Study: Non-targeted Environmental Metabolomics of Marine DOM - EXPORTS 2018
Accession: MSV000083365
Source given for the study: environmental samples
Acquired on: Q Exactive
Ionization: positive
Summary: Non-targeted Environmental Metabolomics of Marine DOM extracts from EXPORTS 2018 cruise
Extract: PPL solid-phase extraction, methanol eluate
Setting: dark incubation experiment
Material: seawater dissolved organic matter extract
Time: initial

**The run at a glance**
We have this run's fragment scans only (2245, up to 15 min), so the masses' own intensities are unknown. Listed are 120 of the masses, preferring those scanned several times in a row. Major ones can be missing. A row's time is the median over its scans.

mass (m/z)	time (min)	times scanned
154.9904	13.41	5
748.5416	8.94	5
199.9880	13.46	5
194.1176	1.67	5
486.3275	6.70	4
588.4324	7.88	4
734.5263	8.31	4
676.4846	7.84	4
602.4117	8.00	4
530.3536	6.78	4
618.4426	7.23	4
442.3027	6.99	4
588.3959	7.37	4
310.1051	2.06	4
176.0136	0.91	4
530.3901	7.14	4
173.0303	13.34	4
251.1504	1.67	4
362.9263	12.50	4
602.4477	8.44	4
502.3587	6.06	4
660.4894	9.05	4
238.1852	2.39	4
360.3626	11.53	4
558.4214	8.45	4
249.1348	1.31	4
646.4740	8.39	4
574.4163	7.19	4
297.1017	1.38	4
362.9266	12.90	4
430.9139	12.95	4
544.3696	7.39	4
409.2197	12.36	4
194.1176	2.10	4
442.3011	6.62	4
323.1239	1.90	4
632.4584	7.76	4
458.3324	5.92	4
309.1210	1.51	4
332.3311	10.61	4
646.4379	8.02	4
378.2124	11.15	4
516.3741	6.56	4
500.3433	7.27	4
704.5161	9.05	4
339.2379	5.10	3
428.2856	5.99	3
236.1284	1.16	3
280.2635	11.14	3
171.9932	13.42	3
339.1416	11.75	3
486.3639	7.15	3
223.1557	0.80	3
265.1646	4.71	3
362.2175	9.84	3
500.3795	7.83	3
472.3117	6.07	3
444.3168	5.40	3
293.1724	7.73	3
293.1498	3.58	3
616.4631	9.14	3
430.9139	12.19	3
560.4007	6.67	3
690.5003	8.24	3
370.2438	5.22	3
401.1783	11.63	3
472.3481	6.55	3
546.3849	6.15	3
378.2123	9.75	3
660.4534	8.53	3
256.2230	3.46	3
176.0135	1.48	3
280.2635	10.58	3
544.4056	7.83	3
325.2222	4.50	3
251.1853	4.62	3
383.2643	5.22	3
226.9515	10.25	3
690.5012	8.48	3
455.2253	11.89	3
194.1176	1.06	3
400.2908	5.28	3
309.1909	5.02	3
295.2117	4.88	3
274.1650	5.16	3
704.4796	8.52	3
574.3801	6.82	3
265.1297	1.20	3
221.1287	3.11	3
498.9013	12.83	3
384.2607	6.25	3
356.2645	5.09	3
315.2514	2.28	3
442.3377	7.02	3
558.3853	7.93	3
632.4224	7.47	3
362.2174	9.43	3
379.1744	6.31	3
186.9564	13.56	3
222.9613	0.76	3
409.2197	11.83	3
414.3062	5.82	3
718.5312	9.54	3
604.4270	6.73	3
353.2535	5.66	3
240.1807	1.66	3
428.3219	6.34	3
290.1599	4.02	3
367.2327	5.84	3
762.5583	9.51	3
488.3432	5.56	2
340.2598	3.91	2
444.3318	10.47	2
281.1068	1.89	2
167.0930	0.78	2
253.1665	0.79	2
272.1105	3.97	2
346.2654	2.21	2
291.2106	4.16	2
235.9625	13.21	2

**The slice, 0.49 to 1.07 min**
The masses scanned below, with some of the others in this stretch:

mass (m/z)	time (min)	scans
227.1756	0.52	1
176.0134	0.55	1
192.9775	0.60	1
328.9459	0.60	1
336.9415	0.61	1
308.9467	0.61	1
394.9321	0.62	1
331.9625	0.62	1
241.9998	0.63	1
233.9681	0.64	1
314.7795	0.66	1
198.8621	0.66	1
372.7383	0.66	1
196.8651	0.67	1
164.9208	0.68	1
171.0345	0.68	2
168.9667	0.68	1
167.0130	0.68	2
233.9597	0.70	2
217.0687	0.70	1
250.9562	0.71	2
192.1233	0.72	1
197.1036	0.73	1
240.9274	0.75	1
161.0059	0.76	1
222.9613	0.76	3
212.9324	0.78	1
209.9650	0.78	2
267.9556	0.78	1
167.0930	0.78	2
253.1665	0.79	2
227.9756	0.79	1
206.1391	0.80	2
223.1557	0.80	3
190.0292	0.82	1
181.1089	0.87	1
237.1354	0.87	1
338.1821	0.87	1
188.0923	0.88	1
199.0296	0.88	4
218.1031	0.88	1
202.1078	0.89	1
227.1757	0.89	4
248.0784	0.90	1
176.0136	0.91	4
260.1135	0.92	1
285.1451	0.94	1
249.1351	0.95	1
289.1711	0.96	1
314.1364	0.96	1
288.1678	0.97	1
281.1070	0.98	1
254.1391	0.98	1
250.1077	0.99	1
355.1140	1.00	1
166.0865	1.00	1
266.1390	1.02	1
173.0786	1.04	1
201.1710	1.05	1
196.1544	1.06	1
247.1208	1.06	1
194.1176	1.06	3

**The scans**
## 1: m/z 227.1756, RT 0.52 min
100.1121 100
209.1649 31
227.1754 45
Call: The ion is C12H23N2O2+. Estimated probability 1.00.
Peak formulas, by exact mass: 100.1121 = C6H14N+; 209.1649 = C12H21N2O+ loss of H2O; 227.1754 = C12H23N2O2+ precursor

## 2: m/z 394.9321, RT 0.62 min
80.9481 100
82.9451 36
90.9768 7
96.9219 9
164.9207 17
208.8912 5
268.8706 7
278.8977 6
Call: Likely inorganic or metal-containing ion. Estimated probability 0.65.

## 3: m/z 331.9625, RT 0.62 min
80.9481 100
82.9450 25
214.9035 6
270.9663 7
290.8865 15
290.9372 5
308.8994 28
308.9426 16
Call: Likely inorganic or metal-containing ion. Estimated probability 0.65.

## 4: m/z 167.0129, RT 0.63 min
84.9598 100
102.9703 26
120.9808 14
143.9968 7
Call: Likely inorganic or metal-containing ion. Estimated probability 0.80.

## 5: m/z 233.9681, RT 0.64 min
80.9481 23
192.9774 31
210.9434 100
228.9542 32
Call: Likely inorganic or metal-containing ion. Estimated probability 0.80.

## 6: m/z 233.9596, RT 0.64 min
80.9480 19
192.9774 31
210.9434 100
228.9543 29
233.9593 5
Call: Likely inorganic or metal-containing ion. Estimated probability 0.80.

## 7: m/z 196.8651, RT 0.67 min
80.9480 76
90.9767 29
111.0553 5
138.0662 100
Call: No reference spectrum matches. No formula scored well.

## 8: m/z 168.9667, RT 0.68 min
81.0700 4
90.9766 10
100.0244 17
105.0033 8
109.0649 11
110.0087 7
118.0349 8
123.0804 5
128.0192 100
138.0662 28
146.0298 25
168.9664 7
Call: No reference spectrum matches. No formula scored well.

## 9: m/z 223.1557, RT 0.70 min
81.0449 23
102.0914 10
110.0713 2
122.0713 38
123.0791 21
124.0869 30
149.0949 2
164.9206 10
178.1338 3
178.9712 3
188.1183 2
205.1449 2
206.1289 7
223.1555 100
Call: C11H19N4O+ fits the precursor's mass; [M+H]+ of C11H18N4O. Structure not assigned.
Peak formulas, by exact mass: 81.0449 = C4H5N2+; 102.0914 = C5H12NO+; 110.0713 = C5H8N3+; 122.0713 = C6H8N3+; 123.0791 = C6H9N3+•; 124.0869 = C6H10N3+ loss of C5H9NO; 178.1338 = C10H16N3+ loss of CH3NO; 188.1183 = C11H14N3+ loss of H2O + NH3; 205.1449 = C11H17N4+ loss of H2O; 206.1289 = C11H16N3O+ loss of NH3; 223.1555 = C11H19N4O+ precursor

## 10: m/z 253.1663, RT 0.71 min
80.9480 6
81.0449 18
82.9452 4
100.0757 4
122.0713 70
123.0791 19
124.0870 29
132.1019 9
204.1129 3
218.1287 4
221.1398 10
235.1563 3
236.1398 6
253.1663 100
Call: The ion is C12H21N4O2+. Estimated probability 0.99.
Peak formulas, by exact mass: 81.0449 = C4H5N2+; 100.0757 = C5H10NO+; 122.0713 = C6H8N3+; 123.0791 = C6H9N3+•; 124.0870 = C6H10N3+; 132.1019 = C6H14NO2+; 204.1129 = C11H14N3O+; 218.1287 = C12H16N3O+ loss of H2O + NH3; 235.1563 = C12H19N4O+ loss of H2O; 236.1398 = C12H18N3O2+ loss of NH3; 253.1663 = C12H21N4O2+ precursor

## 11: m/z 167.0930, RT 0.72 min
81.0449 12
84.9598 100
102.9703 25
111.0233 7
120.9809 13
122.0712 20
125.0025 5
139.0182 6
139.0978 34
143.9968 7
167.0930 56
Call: Best ion formula, uncertain: C7H11N4O+. Much of the strong signal is not assigned to this ion.

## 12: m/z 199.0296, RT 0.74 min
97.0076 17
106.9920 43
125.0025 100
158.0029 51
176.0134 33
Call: Reads as calcium adduct ion (CaC8H7N4+). This scan alone may not settle the call. Estimated probability 0.70.

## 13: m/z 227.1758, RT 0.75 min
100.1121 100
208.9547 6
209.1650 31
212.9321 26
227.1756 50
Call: Likely formula C12H22N2O2 ([M+H]+, ion C12H23N2O2+). This scan alone may not settle the call. Estimated probability 0.71.
Peak formulas, by exact mass: 100.1121 = C6H14N+; 209.1650 = C12H21N2O+ loss of H2O; 227.1756 = C12H23N2O2+ precursor

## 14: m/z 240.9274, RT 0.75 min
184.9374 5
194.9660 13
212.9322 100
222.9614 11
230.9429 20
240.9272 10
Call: Likely inorganic or metal-containing ion. Estimated probability 0.80.

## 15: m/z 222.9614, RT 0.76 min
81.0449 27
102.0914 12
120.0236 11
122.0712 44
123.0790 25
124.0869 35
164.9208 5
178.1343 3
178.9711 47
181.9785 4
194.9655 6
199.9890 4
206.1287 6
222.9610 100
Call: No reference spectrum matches. No formula scored well. Precursor loses CO to 194.9655, CO2 to 178.9711.

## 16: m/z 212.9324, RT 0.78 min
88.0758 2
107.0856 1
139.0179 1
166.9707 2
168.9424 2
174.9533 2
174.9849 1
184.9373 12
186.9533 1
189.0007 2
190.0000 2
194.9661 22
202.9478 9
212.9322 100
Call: Likely inorganic or metal-containing ion. Estimated probability 0.80.

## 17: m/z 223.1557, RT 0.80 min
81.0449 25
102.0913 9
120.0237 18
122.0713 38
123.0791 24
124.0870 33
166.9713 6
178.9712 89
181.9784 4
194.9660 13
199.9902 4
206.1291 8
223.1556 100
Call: Best ion formula, uncertain: C11H19N4O+. This scan alone may not settle the call.

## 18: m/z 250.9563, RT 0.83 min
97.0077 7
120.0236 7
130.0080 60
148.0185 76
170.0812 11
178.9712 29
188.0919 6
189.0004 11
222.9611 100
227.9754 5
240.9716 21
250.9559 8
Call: Likely inorganic or metal-containing ion. This scan alone may not settle the call. Estimated probability 0.78.

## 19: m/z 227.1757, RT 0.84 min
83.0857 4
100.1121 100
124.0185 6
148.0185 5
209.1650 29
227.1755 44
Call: Likely formula C12H22N2O2 ([M+H]+, ion C12H23N2O2+). Estimated probability 0.82.
Possible structures for C12H22N2O2 [M+H]+ (probability): 1,8-diazacyclotetradecane-2,7-dione, O=C1CCCCC(=O)NCCCCCCN1 48%; something else 52%
Peak formulas, by exact mass: 83.0857 = C6H11+; 100.1121 = C6H14N+; 209.1650 = C12H21N2O+ loss of H2O; 227.1755 = C12H23N2O2+ precursor

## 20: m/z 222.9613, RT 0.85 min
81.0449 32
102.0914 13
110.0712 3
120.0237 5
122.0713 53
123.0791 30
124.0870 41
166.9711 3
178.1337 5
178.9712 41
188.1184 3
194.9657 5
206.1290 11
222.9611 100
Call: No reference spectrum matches. No formula scored well. Precursor loses CO2 to 178.9712.

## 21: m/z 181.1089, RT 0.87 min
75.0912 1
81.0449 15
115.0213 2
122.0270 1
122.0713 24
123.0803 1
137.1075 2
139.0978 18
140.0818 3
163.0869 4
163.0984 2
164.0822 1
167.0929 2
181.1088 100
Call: [M+H]+ of C8H12N4O; best candidate, uncertain: N-[(4-amino-2-methylpyrimidin-5-yl)methyl]acetamide, CC(=O)NCc1cnc(C)nc1N. Estimated probability 0.65. Likely class: Diazines.
Possible structures for C8H12N4O [M+H]+ (probability): N-[(4-amino-2-methylpyrimidin-5-yl)methyl]acetamide, CC(=O)NCc1cnc(C)nc1N 65%; something else 35%
Peak formulas, by exact mass: 81.0449 = C4H5N2+; 122.0713 = C6H8N3+ loss of C2H5NO; 139.0978 = C6H11N4+ loss of C2H2O; 140.0818 = C6H10N3O+ loss of C2H3N; 163.0984 = C8H11N4+ loss of H2O; 164.0822 = C8H10N3O+ loss of NH3; 167.0929 = C7H11N4O+ loss of CH2; 181.1088 = C8H13N4O+ precursor

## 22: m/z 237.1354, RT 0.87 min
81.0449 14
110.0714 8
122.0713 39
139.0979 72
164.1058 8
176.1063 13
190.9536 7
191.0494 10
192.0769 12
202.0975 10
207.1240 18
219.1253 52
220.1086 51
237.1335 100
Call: Best ion formula, uncertain: C11H17N4O2+. This ion alone may not settle the call. Estimated probability 0.75.
Peak formulas, by exact mass: 81.0449 = C4H5N2+; 110.0714 = C5H8N3+; 122.0713 = C6H8N3+; 139.0979 = C6H11N4+ loss of C5H6O2; 164.1058 = C8H12N4+•; 192.0769 = C9H10N3O2+ loss of C2H7N; 202.0975 = C11H12N3O+ loss of H2O + NH3; 207.1240 = C10H15N4O+ loss of CH2O; 220.1086 = C11H14N3O2+ loss of NH3; 237.1335 = C11H17N4O2+ precursor

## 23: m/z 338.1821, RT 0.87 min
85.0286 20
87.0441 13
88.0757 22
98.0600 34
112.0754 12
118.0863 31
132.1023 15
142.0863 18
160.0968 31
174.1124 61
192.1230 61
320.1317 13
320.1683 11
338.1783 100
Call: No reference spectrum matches. No formula scored well. Small ions: 174.1124 C8H16NO3+, 160.0968 C7H14NO3+, 142.0863 C7H12NO2+, 132.1023 C6H14NO2+, 118.0863 C5H12NO2+, 112.0754 C6H10NO+, 98.0600 C5H8NO+, 88.0757 C4H10NO+, 87.0441 C4H7O2+, 85.0286 C4H5O2+.

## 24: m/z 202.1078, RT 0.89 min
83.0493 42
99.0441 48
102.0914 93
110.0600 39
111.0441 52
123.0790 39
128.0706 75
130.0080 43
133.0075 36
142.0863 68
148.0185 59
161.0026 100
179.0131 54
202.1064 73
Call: Best ion formula, uncertain: C9H16NO4+. Estimated probability 0.72.
Peak formulas, by exact mass: 83.0493 = C5H7O+; 99.0441 = C5H7O2+; 102.0914 = C5H12NO+; 110.0600 = C6H8NO+ loss of C3H8O3; 111.0441 = C6H7O2+ loss of C3H9NO2; 128.0706 = C6H10NO2+ loss of C3H6O2; 142.0863 = C7H12NO2+ loss of C2H4O2; 202.1064 = C9H16NO4+ precursor

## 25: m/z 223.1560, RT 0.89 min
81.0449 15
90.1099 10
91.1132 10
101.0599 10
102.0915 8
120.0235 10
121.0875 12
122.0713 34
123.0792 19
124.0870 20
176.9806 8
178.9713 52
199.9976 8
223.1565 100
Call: Best ion formula, uncertain: C11H19N4O+. This scan alone may not settle the call.

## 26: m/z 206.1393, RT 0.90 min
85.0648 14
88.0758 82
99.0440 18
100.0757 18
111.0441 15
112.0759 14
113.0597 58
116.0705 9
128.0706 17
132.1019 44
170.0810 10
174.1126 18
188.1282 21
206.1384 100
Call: The ion is C9H20NO4+. Estimated probability 1.00.
Peak formulas, by exact mass: 85.0648 = C5H9O+; 88.0758 = C4H10NO+; 99.0440 = C5H7O2+; 100.0757 = C5H10NO+; 111.0441 = C6H7O2+; 112.0759 = C6H10NO+; 113.0597 = C6H9O2+; 116.0705 = C5H10NO2+ loss of C4H10O2; 128.0706 = C6H10NO2+; 132.1019 = C6H14NO2+ loss of C3H6O2; 174.1126 = C8H16NO3+ loss of CH4O; 188.1282 = C9H18NO3+ loss of H2O; 206.1384 = C9H20NO4+ precursor

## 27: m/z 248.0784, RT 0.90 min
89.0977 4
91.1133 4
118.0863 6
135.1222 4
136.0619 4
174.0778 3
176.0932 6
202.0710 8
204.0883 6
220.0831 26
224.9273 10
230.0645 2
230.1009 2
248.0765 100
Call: Best ion formula, uncertain: C10H10N5O3+. Estimated probability 0.82.
Peak formulas, by exact mass: 136.0619 = C5H6N5+; 174.0778 = C8H8N5+ loss of C2H2O3; 176.0932 = C8H10N5+ loss of C2O3; 204.0883 = C9H10N5O+ loss of CO2; 220.0831 = C9H10N5O2+ loss of CO; 248.0765 = C10H10N5O3+ precursor

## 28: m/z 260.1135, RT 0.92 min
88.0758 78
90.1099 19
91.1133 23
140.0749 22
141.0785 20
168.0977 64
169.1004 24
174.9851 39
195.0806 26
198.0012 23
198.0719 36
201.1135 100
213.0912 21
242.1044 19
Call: Best ion formula, uncertain: C11H18NO6+. This scan alone may not settle the call.

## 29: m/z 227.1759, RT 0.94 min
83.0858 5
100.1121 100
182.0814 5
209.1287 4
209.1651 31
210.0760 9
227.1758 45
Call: Likely formula C12H22N2O2 ([M+H]+, ion C12H23N2O2+). Estimated probability 0.81.
Possible structures for C12H22N2O2 [M+H]+ (probability): 1,8-diazacyclotetradecane-2,7-dione, O=C1CCCCC(=O)NCCCCCCN1 47%; something else 53%
Peak formulas, by exact mass: 83.0858 = C6H11+; 100.1121 = C6H14N+; 209.1651 = C12H21N2O+ loss of H2O; 227.1758 = C12H23N2O2+ precursor

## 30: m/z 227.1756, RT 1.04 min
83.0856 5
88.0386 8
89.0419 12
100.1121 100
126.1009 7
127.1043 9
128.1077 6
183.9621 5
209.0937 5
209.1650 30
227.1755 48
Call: Likely formula C12H22N2O2 ([M+H]+, ion C12H23N2O2+). Estimated probability 0.75.
Peak formulas, by exact mass: 83.0856 = C6H11+; 88.0386 = C3H6NO2+; 100.1121 = C6H14N+; 128.1077 = C7H14NO+ loss of C5H9NO; 209.1650 = C12H21N2O+ loss of H2O; 227.1755 = C12H23N2O2+ precursor

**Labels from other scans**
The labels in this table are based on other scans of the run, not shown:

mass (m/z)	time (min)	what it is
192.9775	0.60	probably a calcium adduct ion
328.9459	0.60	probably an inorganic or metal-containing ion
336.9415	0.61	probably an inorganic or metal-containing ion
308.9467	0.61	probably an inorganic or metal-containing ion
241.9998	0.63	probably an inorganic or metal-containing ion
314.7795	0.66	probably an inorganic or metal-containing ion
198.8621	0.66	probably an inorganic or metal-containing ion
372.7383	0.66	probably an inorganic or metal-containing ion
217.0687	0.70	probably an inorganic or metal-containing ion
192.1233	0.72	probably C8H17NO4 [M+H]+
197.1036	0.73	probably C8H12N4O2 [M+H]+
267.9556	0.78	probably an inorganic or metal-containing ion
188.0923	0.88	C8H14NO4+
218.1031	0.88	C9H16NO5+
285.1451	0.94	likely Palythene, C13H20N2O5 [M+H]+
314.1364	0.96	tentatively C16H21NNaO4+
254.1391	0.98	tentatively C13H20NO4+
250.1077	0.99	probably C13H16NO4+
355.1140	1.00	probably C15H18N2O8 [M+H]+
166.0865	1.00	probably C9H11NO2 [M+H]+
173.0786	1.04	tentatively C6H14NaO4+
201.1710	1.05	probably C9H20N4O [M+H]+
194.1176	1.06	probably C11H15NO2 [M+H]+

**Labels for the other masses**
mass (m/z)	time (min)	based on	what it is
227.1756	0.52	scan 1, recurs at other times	C12H23N2O2+ (perhaps background, or a peak's tail)
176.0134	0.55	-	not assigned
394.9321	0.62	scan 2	probably an inorganic or metal-containing ion
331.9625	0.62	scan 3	probably an inorganic or metal-containing ion
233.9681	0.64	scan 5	probably an inorganic or metal-containing ion
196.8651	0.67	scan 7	not assigned
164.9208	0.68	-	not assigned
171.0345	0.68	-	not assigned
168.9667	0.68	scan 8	not assigned
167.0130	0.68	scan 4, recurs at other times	probably an inorganic or metal-containing ion (perhaps background, or a peak's tail)
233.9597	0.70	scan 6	probably an inorganic or metal-containing ion
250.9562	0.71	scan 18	probably an inorganic or metal-containing ion
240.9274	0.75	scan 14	probably an inorganic or metal-containing ion
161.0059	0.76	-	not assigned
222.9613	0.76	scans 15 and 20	not assigned
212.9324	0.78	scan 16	probably an inorganic or metal-containing ion
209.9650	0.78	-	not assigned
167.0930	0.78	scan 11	tentatively C7H11N4O+ (the spectrum may be mixed)
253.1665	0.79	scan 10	C12H21N4O2+
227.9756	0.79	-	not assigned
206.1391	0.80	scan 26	C9H20NO4+
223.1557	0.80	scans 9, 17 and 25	probably C11H18N4O [M+H]+
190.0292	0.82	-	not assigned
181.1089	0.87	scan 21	tentatively N-[(4-amino-2-methylpyrimidin-5-yl)methyl]acetamide, C8H12N4O [M+H]+
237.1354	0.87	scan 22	tentatively C11H17N4O2+
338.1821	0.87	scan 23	not assigned
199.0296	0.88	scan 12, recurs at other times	probably a calcium adduct ion (perhaps background, or a peak's tail)
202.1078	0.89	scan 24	tentatively C9H16NO4+
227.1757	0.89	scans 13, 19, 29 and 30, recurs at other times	probably C12H22N2O2 [M+H]+ (perhaps background, or a peak's tail)
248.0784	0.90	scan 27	tentatively C10H10N5O3+
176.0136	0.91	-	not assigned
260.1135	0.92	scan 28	tentatively C11H18NO6+
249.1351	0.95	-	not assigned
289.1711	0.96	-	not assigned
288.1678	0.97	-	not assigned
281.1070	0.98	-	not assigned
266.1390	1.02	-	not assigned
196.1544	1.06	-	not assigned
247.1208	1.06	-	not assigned